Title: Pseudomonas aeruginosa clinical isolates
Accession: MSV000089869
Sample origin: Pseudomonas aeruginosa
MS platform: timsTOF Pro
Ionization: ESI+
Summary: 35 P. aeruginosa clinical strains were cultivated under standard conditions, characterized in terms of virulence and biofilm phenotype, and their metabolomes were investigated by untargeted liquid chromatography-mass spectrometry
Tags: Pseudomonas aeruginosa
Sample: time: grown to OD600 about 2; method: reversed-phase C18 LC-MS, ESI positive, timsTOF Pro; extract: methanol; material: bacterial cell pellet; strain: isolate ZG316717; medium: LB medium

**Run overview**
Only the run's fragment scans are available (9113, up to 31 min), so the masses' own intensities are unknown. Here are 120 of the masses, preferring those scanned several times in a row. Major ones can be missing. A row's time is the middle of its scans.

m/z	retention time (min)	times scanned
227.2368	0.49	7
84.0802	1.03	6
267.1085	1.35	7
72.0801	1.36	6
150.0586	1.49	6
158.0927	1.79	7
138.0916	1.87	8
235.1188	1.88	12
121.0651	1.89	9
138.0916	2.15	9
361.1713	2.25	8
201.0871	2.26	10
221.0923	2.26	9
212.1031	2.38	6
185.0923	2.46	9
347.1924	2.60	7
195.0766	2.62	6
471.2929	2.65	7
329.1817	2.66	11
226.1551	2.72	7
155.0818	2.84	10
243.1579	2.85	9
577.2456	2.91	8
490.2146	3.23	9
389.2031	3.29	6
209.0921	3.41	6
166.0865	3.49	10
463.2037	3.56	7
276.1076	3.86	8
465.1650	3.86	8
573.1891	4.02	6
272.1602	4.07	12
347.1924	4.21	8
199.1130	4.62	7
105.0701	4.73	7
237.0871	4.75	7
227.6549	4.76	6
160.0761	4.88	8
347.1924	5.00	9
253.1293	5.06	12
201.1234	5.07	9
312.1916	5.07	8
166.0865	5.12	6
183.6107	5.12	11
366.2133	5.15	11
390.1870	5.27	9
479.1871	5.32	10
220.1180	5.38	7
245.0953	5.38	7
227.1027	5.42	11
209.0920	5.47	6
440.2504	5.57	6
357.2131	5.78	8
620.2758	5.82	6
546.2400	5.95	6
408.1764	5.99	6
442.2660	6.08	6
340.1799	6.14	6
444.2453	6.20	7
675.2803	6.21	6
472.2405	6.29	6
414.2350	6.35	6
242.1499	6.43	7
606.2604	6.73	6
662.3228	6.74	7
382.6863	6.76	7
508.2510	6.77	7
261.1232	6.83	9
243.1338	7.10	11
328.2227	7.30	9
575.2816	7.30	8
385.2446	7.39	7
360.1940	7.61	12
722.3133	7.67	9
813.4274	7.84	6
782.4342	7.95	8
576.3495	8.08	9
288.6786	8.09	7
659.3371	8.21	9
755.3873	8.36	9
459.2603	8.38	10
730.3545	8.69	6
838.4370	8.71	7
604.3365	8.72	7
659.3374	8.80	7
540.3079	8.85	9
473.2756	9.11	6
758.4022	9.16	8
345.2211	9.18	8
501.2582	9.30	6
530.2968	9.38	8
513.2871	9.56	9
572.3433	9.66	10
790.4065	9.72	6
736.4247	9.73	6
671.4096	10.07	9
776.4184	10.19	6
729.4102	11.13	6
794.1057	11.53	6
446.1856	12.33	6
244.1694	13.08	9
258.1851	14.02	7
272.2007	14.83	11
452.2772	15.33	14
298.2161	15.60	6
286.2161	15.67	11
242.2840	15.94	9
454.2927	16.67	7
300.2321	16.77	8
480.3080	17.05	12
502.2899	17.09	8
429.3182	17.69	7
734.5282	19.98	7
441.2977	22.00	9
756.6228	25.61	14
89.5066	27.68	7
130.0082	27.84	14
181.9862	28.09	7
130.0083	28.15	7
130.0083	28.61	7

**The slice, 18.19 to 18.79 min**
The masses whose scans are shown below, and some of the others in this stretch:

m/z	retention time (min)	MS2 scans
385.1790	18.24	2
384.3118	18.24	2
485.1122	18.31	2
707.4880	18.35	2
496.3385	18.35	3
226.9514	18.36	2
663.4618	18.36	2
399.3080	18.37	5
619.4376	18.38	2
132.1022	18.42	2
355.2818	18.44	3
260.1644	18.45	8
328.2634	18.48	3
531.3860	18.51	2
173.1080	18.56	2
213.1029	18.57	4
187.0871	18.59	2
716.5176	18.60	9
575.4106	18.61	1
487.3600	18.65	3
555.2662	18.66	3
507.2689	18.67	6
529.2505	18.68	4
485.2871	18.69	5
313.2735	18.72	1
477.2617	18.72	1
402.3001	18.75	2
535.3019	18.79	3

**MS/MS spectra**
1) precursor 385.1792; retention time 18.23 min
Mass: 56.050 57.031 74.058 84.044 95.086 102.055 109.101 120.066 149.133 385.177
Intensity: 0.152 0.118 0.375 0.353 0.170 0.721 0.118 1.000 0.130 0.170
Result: Tentative composition C18H29N2O5S+.
Assigned peaks:
- 56.050 C3H6N+
- 84.044 C4H6NO+
- 95.086 C7H11+
- 102.055 C4H8NO2+
- 109.101 C8H13+
- 120.066 C4H10NO3+
- 149.133 C11H17+
- 385.177 C18H29N2O5S+ (precursor)

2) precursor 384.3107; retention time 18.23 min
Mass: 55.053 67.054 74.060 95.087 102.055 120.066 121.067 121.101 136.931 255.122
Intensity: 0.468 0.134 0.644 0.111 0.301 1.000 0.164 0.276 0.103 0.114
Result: Composition C22H42NO4+; not identified further. Likely class: Carboxylic acids and derivatives.
Assigned peaks:
- 55.053 C4H7+
- 67.054 C5H7+
- 74.060 C3H8NO+
- 102.055 C4H8NO2+
- 120.066 C4H10NO3+
- 121.101 C9H13+

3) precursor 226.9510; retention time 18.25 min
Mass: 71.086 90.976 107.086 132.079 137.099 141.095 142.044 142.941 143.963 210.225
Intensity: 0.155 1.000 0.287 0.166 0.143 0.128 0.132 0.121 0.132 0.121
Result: Reads as salt cluster ion. This scan alone may not settle the call.

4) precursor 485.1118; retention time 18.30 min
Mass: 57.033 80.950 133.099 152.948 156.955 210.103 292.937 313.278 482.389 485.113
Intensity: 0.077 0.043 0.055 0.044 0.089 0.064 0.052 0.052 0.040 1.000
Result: Fragments with one fitting formula: 57.033 C3H5O+.

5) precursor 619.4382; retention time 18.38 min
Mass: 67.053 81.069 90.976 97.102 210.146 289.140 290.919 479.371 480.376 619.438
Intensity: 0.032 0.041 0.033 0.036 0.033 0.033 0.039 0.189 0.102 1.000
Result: Tentative composition C40H59O5+. This scan alone may not settle the call.

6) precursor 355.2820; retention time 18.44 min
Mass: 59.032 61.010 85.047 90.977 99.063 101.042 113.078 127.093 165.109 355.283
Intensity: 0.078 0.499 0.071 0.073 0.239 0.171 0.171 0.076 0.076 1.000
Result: No annotation.

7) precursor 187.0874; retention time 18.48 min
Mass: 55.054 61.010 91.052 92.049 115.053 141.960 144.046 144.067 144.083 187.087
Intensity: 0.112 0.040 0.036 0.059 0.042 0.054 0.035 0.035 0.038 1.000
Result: Composition C11H11N2O+; not identified further. This scan alone may not settle the call.

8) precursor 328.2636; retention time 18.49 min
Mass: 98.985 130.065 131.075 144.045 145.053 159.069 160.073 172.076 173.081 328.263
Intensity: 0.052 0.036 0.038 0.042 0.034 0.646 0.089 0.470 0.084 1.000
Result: Tentative composition C22H34NO+. This scan alone may not settle the call.

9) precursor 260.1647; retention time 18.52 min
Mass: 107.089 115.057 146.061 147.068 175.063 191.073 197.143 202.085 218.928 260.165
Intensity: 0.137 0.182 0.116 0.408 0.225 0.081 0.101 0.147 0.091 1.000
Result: [M+H]+ of C16H21NO2; best candidate, uncertain: 2-heptyl-3-hydroxy-4(1H)-Quinolone, CCCCCCCc1nc2ccccc2c(O)c1O.
Possible structures for C16H21NO2 [M+H]+ (probability):
- 2-heptyl-3-hydroxy-4(1H)-Quinolone, CCCCCCCc1nc2ccccc2c(O)c1O, p=0.68
- not listed, p=0.32
Assigned peaks:
- 146.061 C9H8NO+
- 147.068 C9H9NO+•
- 175.063 C10H9NO2+•
- 202.085 C12H12NO2+ loss of C4H10
- 260.165 C16H22NO2+ (precursor)

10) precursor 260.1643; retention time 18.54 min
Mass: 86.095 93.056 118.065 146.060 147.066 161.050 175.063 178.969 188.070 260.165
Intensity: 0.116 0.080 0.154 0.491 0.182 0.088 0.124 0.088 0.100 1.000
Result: Tentatively 2-heptyl-3-hydroxy-4(1H)-Quinolone, CCCCCCCc1nc2ccccc2c(O)c1O or a related isomer (C16H21NO2, [M+H]+).
Possible structures for C16H21NO2 [M+H]+ (probability):
- 2-heptyl-3-hydroxy-4(1H)-Quinolone, CCCCCCCc1nc2ccccc2c(O)c1O, p=0.38
- not listed, p=0.62
Assigned peaks:
- 118.065 C8H8N+
- 146.060 C9H8NO+
- 175.063 C10H9NO2+•
- 188.070 C11H10NO2+ loss of C5H12
- 260.165 C16H22NO2+ (precursor)

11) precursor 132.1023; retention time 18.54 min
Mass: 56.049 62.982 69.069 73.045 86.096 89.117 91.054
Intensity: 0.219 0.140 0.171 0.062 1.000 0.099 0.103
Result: Tentatively Isoleucine, CCC(C)C(N)C(=O)O or a related isomer (C6H13NO2, [M+H]+). Likely class: Carboxylic acids and derivatives.
Assigned peaks:
- 56.049 C3H6N+ loss of C3H8O2
- 69.069 C5H9+ loss of CH5NO2
- 86.096 C5H12N+ loss of CH2O2

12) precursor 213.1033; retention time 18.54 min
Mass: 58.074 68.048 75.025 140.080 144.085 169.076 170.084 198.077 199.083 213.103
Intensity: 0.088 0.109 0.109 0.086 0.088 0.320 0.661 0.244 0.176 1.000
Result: Tentatively Harmine, COc1ccc2c(c1)[nH]c1c(C)nccc12 or a related isomer (C13H12N2O, [M+H]+). This scan alone may not settle the call.
Possible structures for C13H12N2O [M+H]+ (probability):
- Harmine, COc1ccc2c(c1)[nH]c1c(C)nccc12, p=0.31
- 6-Methoxyharman, COc1ccc2[nH]c3c(C)nccc3c2c1, p=0.13
- 7-methoxy-1-methyl-2H-pyrido[3,4-b]indole, COc1ccc2c3cc[nH]c(C)c-3nc2c1, p=0.04
- not listed, p=0.52
Assigned peaks:
- 169.076 C11H9N2+ loss of C2H4O
- 170.084 C11H10N2+•
- 213.103 C13H13N2O+ (precursor)

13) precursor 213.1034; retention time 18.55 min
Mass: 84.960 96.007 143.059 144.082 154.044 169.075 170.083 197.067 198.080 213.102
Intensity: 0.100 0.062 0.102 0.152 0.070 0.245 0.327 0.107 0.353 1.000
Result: Likely formula C13H12N2O ([M+H]+, ion C13H13N2O+). This scan alone may not settle the call.
Possible structures for C13H12N2O [M+H]+ (probability):
- Harmine, COc1ccc2c(c1)[nH]c1c(C)nccc12, p=0.31
- 6-Methoxyharman, COc1ccc2[nH]c3c(C)nccc3c2c1, p=0.09
- not listed, p=0.60
Assigned peaks:
- 169.075 C11H9N2+ loss of C2H4O
- 170.083 C11H10N2+•
- 198.080 C12H10N2O+•
- 213.102 C13H13N2O+ (precursor)

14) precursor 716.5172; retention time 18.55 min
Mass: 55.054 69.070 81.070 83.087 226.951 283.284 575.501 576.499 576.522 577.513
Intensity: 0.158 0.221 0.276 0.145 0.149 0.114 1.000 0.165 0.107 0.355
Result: Neutral losses: C2H8NO4P to 575.501. Fragments with one fitting formula: 81.070 C6H9+, 69.070 C5H9+, 55.054 C4H7+. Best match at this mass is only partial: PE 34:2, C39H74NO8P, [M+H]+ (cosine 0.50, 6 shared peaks).

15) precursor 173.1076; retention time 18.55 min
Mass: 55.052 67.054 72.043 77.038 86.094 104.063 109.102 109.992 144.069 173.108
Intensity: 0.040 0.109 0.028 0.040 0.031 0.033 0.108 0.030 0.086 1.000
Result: Tentative composition C11H13N2+.

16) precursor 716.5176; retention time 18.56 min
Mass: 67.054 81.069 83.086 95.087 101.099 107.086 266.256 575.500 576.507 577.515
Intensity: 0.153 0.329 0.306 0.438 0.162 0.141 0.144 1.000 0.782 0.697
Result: Composition C39H75NO8P+; not identified further. This scan alone may not settle the call.

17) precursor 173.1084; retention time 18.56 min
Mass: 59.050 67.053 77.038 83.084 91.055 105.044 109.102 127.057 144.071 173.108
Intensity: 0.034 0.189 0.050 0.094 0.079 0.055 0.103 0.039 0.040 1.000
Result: Fragments with one fitting formula: 109.102 C8H13+, 105.044 C6H5N2+, 77.038 C6H5+, 67.053 C5H7+.

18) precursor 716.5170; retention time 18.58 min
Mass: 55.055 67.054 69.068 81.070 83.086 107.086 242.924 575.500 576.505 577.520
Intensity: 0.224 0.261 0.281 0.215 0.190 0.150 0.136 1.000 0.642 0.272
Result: Neutral losses: C2H8NO4P to 575.500. Fragments with one fitting formula: 107.086 C8H11+, 83.086 C6H11+, 81.070 C6H9+, 67.054 C5H7+, 55.055 C4H7+.

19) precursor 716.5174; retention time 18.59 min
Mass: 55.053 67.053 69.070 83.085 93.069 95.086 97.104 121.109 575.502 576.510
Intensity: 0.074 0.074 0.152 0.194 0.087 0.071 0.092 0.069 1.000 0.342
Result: Probably PE 34:2, C39H74NO8P, as [M+H]+. This scan alone may not settle the call.
Assigned peaks:
- 55.053 C4H7+
- 69.070 C5H9+
- 83.085 C6H11+
- 95.086 C7H11+
- 575.502 C37H67O4+
- 576.510 C33H71NO4P+

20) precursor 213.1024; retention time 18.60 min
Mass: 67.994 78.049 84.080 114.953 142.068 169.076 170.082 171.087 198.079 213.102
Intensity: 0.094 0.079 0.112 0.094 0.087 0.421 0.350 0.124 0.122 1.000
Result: Tentatively Harmine, COc1ccc2c(c1)[nH]c1c(C)nccc12 or a related isomer (C13H12N2O, [M+H]+).

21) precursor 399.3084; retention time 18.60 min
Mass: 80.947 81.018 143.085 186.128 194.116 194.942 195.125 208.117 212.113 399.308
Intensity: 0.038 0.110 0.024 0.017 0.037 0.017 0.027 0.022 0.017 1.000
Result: Fragments with one fitting formula: 143.085 C11H11+.

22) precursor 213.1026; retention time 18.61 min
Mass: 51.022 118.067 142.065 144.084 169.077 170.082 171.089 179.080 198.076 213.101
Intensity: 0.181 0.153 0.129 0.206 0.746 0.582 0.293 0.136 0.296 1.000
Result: Composition C13H13N2O+; not identified further. This scan alone may not settle the call.

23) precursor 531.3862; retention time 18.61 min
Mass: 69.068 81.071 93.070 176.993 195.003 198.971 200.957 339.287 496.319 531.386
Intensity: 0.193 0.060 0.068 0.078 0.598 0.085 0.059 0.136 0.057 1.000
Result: Tentative composition C27H56NaO8+. This ion alone may not settle the call.

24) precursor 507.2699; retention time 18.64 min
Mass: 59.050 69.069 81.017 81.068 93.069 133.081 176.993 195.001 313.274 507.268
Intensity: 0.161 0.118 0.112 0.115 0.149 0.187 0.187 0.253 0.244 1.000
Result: Tentative composition C22H45NaO9P+.

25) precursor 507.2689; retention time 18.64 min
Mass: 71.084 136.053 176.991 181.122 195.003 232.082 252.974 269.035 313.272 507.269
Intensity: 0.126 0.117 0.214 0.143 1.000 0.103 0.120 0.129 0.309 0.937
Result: A weak lead: LPG 16:0, C22H45O9P, [M+Na]+.
Assigned peaks:
- 181.122 C11H17O2+
- 195.003 C3H9NaO6P+
- 313.272 C19H37O3+
- 507.269 C22H45NaO9P+ (precursor)

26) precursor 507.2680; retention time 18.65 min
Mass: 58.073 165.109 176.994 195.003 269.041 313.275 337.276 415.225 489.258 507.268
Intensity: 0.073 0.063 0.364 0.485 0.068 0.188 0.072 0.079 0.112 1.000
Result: A weak lead: LPG 16:0, C22H45O9P, [M+Na]+.
Assigned peaks:
- 195.003 C3H9NaO6P+
- 313.275 C19H37O3+
- 415.225 C21H36O6P+
- 489.258 C22H43NaO8P+ loss of H2O
- 507.268 C22H45NaO9P+ (precursor)

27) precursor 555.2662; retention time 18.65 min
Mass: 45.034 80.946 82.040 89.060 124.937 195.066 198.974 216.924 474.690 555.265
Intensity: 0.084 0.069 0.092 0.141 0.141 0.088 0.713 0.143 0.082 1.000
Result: Fragments with one fitting formula: 89.060 C4H9O2+, 45.034 C2H5O+.

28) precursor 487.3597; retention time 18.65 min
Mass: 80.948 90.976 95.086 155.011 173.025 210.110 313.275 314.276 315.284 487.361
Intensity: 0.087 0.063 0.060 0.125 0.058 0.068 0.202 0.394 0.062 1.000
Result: Fragments with one fitting formula: 95.086 C7H11+.

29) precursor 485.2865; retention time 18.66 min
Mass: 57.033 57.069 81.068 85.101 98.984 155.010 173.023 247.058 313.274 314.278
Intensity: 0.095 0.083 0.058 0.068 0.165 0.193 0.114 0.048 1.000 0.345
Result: Elutes with scan 25, and the two masses fit one molecule, C22H45O9P, as [M+Na]+ there and [M+H]+ here. A weak lead: LPG 16:0, C22H45O9P, [M+H]+.
Assigned peaks:
- 57.033 C3H5O+
- 85.101 C6H13+
- 98.984 H4O4P+
- 155.010 C3H8O5P+
- 247.058 C6H16O8P+
- 313.274 C19H37O3+

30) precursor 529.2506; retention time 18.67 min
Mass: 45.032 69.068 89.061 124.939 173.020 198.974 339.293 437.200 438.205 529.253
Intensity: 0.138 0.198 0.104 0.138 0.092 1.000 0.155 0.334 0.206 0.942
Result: Comes out with scan 25, and the two masses fit one molecule, C22H45O9P, as [M+Na]+ there and [M+2Na-H]+ here. From this scan alone: Unassigned.

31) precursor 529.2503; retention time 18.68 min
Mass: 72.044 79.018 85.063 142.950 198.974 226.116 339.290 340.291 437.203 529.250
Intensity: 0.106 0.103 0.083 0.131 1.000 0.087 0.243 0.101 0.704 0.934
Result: Comes out with scan 25, and together they fit one molecule, C22H45O9P, as [M+Na]+ there and [M+2Na-H]+ here. Without that clue: Fragments with one fitting formula: 79.018 C5H3O+, 72.044 C3H6NO+.

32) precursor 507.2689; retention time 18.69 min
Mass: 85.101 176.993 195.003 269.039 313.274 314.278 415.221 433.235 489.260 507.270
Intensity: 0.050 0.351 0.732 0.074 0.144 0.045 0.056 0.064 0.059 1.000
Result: Probably LPG 16:0, C22H45O9P, as [M+Na]+.
Assigned peaks:
- 85.101 C6H13+
- 176.993 C3H7NaO5P+
- 195.003 C3H9NaO6P+
- 313.274 C19H37O3+
- 415.221 C19H37NaO6P+ loss of C3H8O3
- 489.260 C22H43NaO8P+ loss of H2O
- 507.270 C22H45NaO9P+ (precursor)

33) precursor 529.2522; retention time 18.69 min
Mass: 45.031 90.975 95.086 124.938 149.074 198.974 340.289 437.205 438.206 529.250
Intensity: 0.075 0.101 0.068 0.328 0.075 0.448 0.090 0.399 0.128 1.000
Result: Elutes with scan 32, and together they fit one molecule, C22H45O9P, as [M+Na]+ there and [M+2Na-H]+ here. Without that clue: Fragments with one fitting formula: 95.086 C7H11+.

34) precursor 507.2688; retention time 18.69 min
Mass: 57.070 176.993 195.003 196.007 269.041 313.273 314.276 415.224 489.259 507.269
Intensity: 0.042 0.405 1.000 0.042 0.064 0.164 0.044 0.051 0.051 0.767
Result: Probably LPG 16:0, C22H45O9P, as [M+Na]+.
Assigned peaks:
- 57.070 C4H9+
- 176.993 C3H7NaO5P+
- 195.003 C3H9NaO6P+
- 313.273 C19H37O3+
- 489.259 C22H43NaO8P+ loss of H2O
- 507.269 C22H45NaO9P+ (precursor)

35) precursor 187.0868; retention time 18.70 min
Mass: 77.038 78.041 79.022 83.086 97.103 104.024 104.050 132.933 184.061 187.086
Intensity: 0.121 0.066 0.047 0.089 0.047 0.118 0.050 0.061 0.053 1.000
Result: Composition C11H11N2O+; not identified further. This scan alone may not settle the call.

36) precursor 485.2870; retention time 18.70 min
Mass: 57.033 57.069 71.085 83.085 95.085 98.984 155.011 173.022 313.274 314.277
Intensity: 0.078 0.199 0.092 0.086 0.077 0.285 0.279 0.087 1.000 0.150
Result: Comes out with scan 32, and the two masses fit one molecule, C22H45O9P, as [M+Na]+ there and [M+H]+ here. Lipid LPG 16:0 (C22H45O9P, [M+H]+); chains and positions are not fixed.
Assigned peaks:
- 57.033 C3H5O+
- 57.069 C4H9+
- 71.085 C5H11+
- 83.085 C6H11+
- 95.085 C7H11+
- 98.984 H4O4P+
- 155.011 C3H8O5P+
- 313.274 C19H37O3+

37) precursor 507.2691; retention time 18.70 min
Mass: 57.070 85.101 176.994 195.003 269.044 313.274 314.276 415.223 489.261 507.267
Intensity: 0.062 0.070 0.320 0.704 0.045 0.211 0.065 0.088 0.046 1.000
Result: Probably LPG 16:0, C22H45O9P, as [M+Na]+.
Assigned peaks:
- 57.070 C4H9+
- 85.101 C6H13+
- 195.003 C3H9NaO6P+
- 313.274 C19H37O3+
- 489.261 C22H43NaO8P+ loss of H2O
- 507.267 C22H45NaO9P+ (precursor)

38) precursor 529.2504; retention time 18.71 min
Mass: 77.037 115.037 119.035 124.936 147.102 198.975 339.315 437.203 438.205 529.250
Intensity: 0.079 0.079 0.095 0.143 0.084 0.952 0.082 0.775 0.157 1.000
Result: Appears at about the same time as scan 32, and the two masses fit one molecule, C22H45O9P, as [M+Na]+ there and [M+2Na-H]+ here. Going by this scan only: Fragments with one fitting formula: 147.102 C7H15O3+.

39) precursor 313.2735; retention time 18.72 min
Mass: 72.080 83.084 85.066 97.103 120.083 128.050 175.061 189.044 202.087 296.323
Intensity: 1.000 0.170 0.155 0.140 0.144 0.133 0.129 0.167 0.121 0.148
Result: Tentative composition C19H37O3+. Possibly formed in the source. Some main peaks are unassigned, so the spectrum may be mixed.

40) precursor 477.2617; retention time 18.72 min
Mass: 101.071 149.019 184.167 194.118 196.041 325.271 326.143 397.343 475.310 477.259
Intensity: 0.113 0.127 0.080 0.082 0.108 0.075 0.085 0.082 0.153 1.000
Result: Tentative composition C28H38NaO5+. This ion alone may not settle the call.

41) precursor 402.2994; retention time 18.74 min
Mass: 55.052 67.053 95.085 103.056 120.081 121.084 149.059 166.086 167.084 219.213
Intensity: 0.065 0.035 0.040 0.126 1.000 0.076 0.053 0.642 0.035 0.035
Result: A weak lead: FA 16:1 amide of phenylalanine, C25H39NO3, [M+H]+. This scan alone may not settle the call.
Assigned peaks:
- 95.085 C7H11+
- 120.081 C8H10N+
- 149.059 C9H9O2+
- 166.086 C9H12NO2+

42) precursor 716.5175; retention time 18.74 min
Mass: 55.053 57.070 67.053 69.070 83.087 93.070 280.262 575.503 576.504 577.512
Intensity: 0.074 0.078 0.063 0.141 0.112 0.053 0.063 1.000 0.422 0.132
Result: Tentative composition C39H75NO8P+. Likely class: Glycerophospholipids. This scan alone may not settle the call.
Assigned peaks:
- 55.053 C4H7+
- 57.070 C4H9+
- 69.070 C5H9+
- 93.070 C7H9+
- 575.503 C37H67O4+

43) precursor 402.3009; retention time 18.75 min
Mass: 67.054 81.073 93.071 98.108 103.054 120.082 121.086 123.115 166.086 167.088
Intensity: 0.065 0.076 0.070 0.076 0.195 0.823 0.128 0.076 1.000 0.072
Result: A weak lead: FA 16:1 amide of phenylalanine, C25H39NO3, [M+H]+.
Assigned peaks:
- 67.054 C5H7+
- 103.054 C8H7+
- 120.082 C8H10N+
- 166.086 C9H12NO2+

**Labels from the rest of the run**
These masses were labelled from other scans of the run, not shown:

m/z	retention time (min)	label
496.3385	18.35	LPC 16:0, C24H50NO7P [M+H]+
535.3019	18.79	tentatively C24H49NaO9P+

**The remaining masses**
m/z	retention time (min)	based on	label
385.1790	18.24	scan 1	tentatively C18H29N2O5S+
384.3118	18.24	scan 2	C22H42NO4+
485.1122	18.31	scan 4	no label
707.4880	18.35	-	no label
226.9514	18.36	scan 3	probably a salt cluster ion
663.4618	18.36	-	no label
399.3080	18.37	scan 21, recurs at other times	no label (perhaps background, or a peak's tail)
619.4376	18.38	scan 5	tentatively C40H59O5+
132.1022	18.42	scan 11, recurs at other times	tentatively Isoleucine or an isomer, C6H13NO2 [M+H]+ (perhaps background, or a peak's tail)
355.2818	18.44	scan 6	no label
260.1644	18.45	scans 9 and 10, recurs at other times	tentatively 2-heptyl-3-hydroxy-4(1H)-Quinolone, C16H21NO2 [M+H]+ (perhaps background, or a peak's tail)
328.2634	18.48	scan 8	tentatively C22H34NO+
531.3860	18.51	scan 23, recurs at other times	tentatively C27H56NaO8+ (perhaps background, or a peak's tail)
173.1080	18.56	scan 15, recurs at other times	tentatively C11H13N2+ (perhaps background, or a peak's tail)
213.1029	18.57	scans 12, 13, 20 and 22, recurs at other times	tentatively Harmine or an isomer, C13H12N2O [M+H]+ (perhaps background, or a peak's tail)
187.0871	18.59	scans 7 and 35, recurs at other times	probably C11H11N2O+ (perhaps background, or a peak's tail)
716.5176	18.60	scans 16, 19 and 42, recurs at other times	likely PE 34:2, C39H74NO8P [M+H]+ (perhaps background, or a peak's tail)
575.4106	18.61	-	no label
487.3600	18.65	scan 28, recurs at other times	no label (perhaps background, or a peak's tail)
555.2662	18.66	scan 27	no label
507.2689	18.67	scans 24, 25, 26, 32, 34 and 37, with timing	probably [M+Na]+ of the molecule that gives 485.2871 (LPG 16:0)
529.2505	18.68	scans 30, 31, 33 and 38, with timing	probably [M+2Na-H]+ of the molecule that gives 485.2871 (LPG 16:0)
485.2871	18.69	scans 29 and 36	LPG 16:0, C22H45O9P [M+H]+
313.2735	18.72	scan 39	tentatively C19H37O3+ (the spectrum may be mixed)
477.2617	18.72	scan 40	tentatively C28H38NaO5+
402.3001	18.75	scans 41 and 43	tentatively FA 16:1 amide of phenylalanine, C25H39NO3 [M+H]+

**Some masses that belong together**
- At 18.69 min, 3 masses probably come from one molecule, LPG 16:0 (C22H45O9P): 485.2871 [M+H]+, 507.2689 [M+Na]+ and 529.2505 [M+2Na-H]+.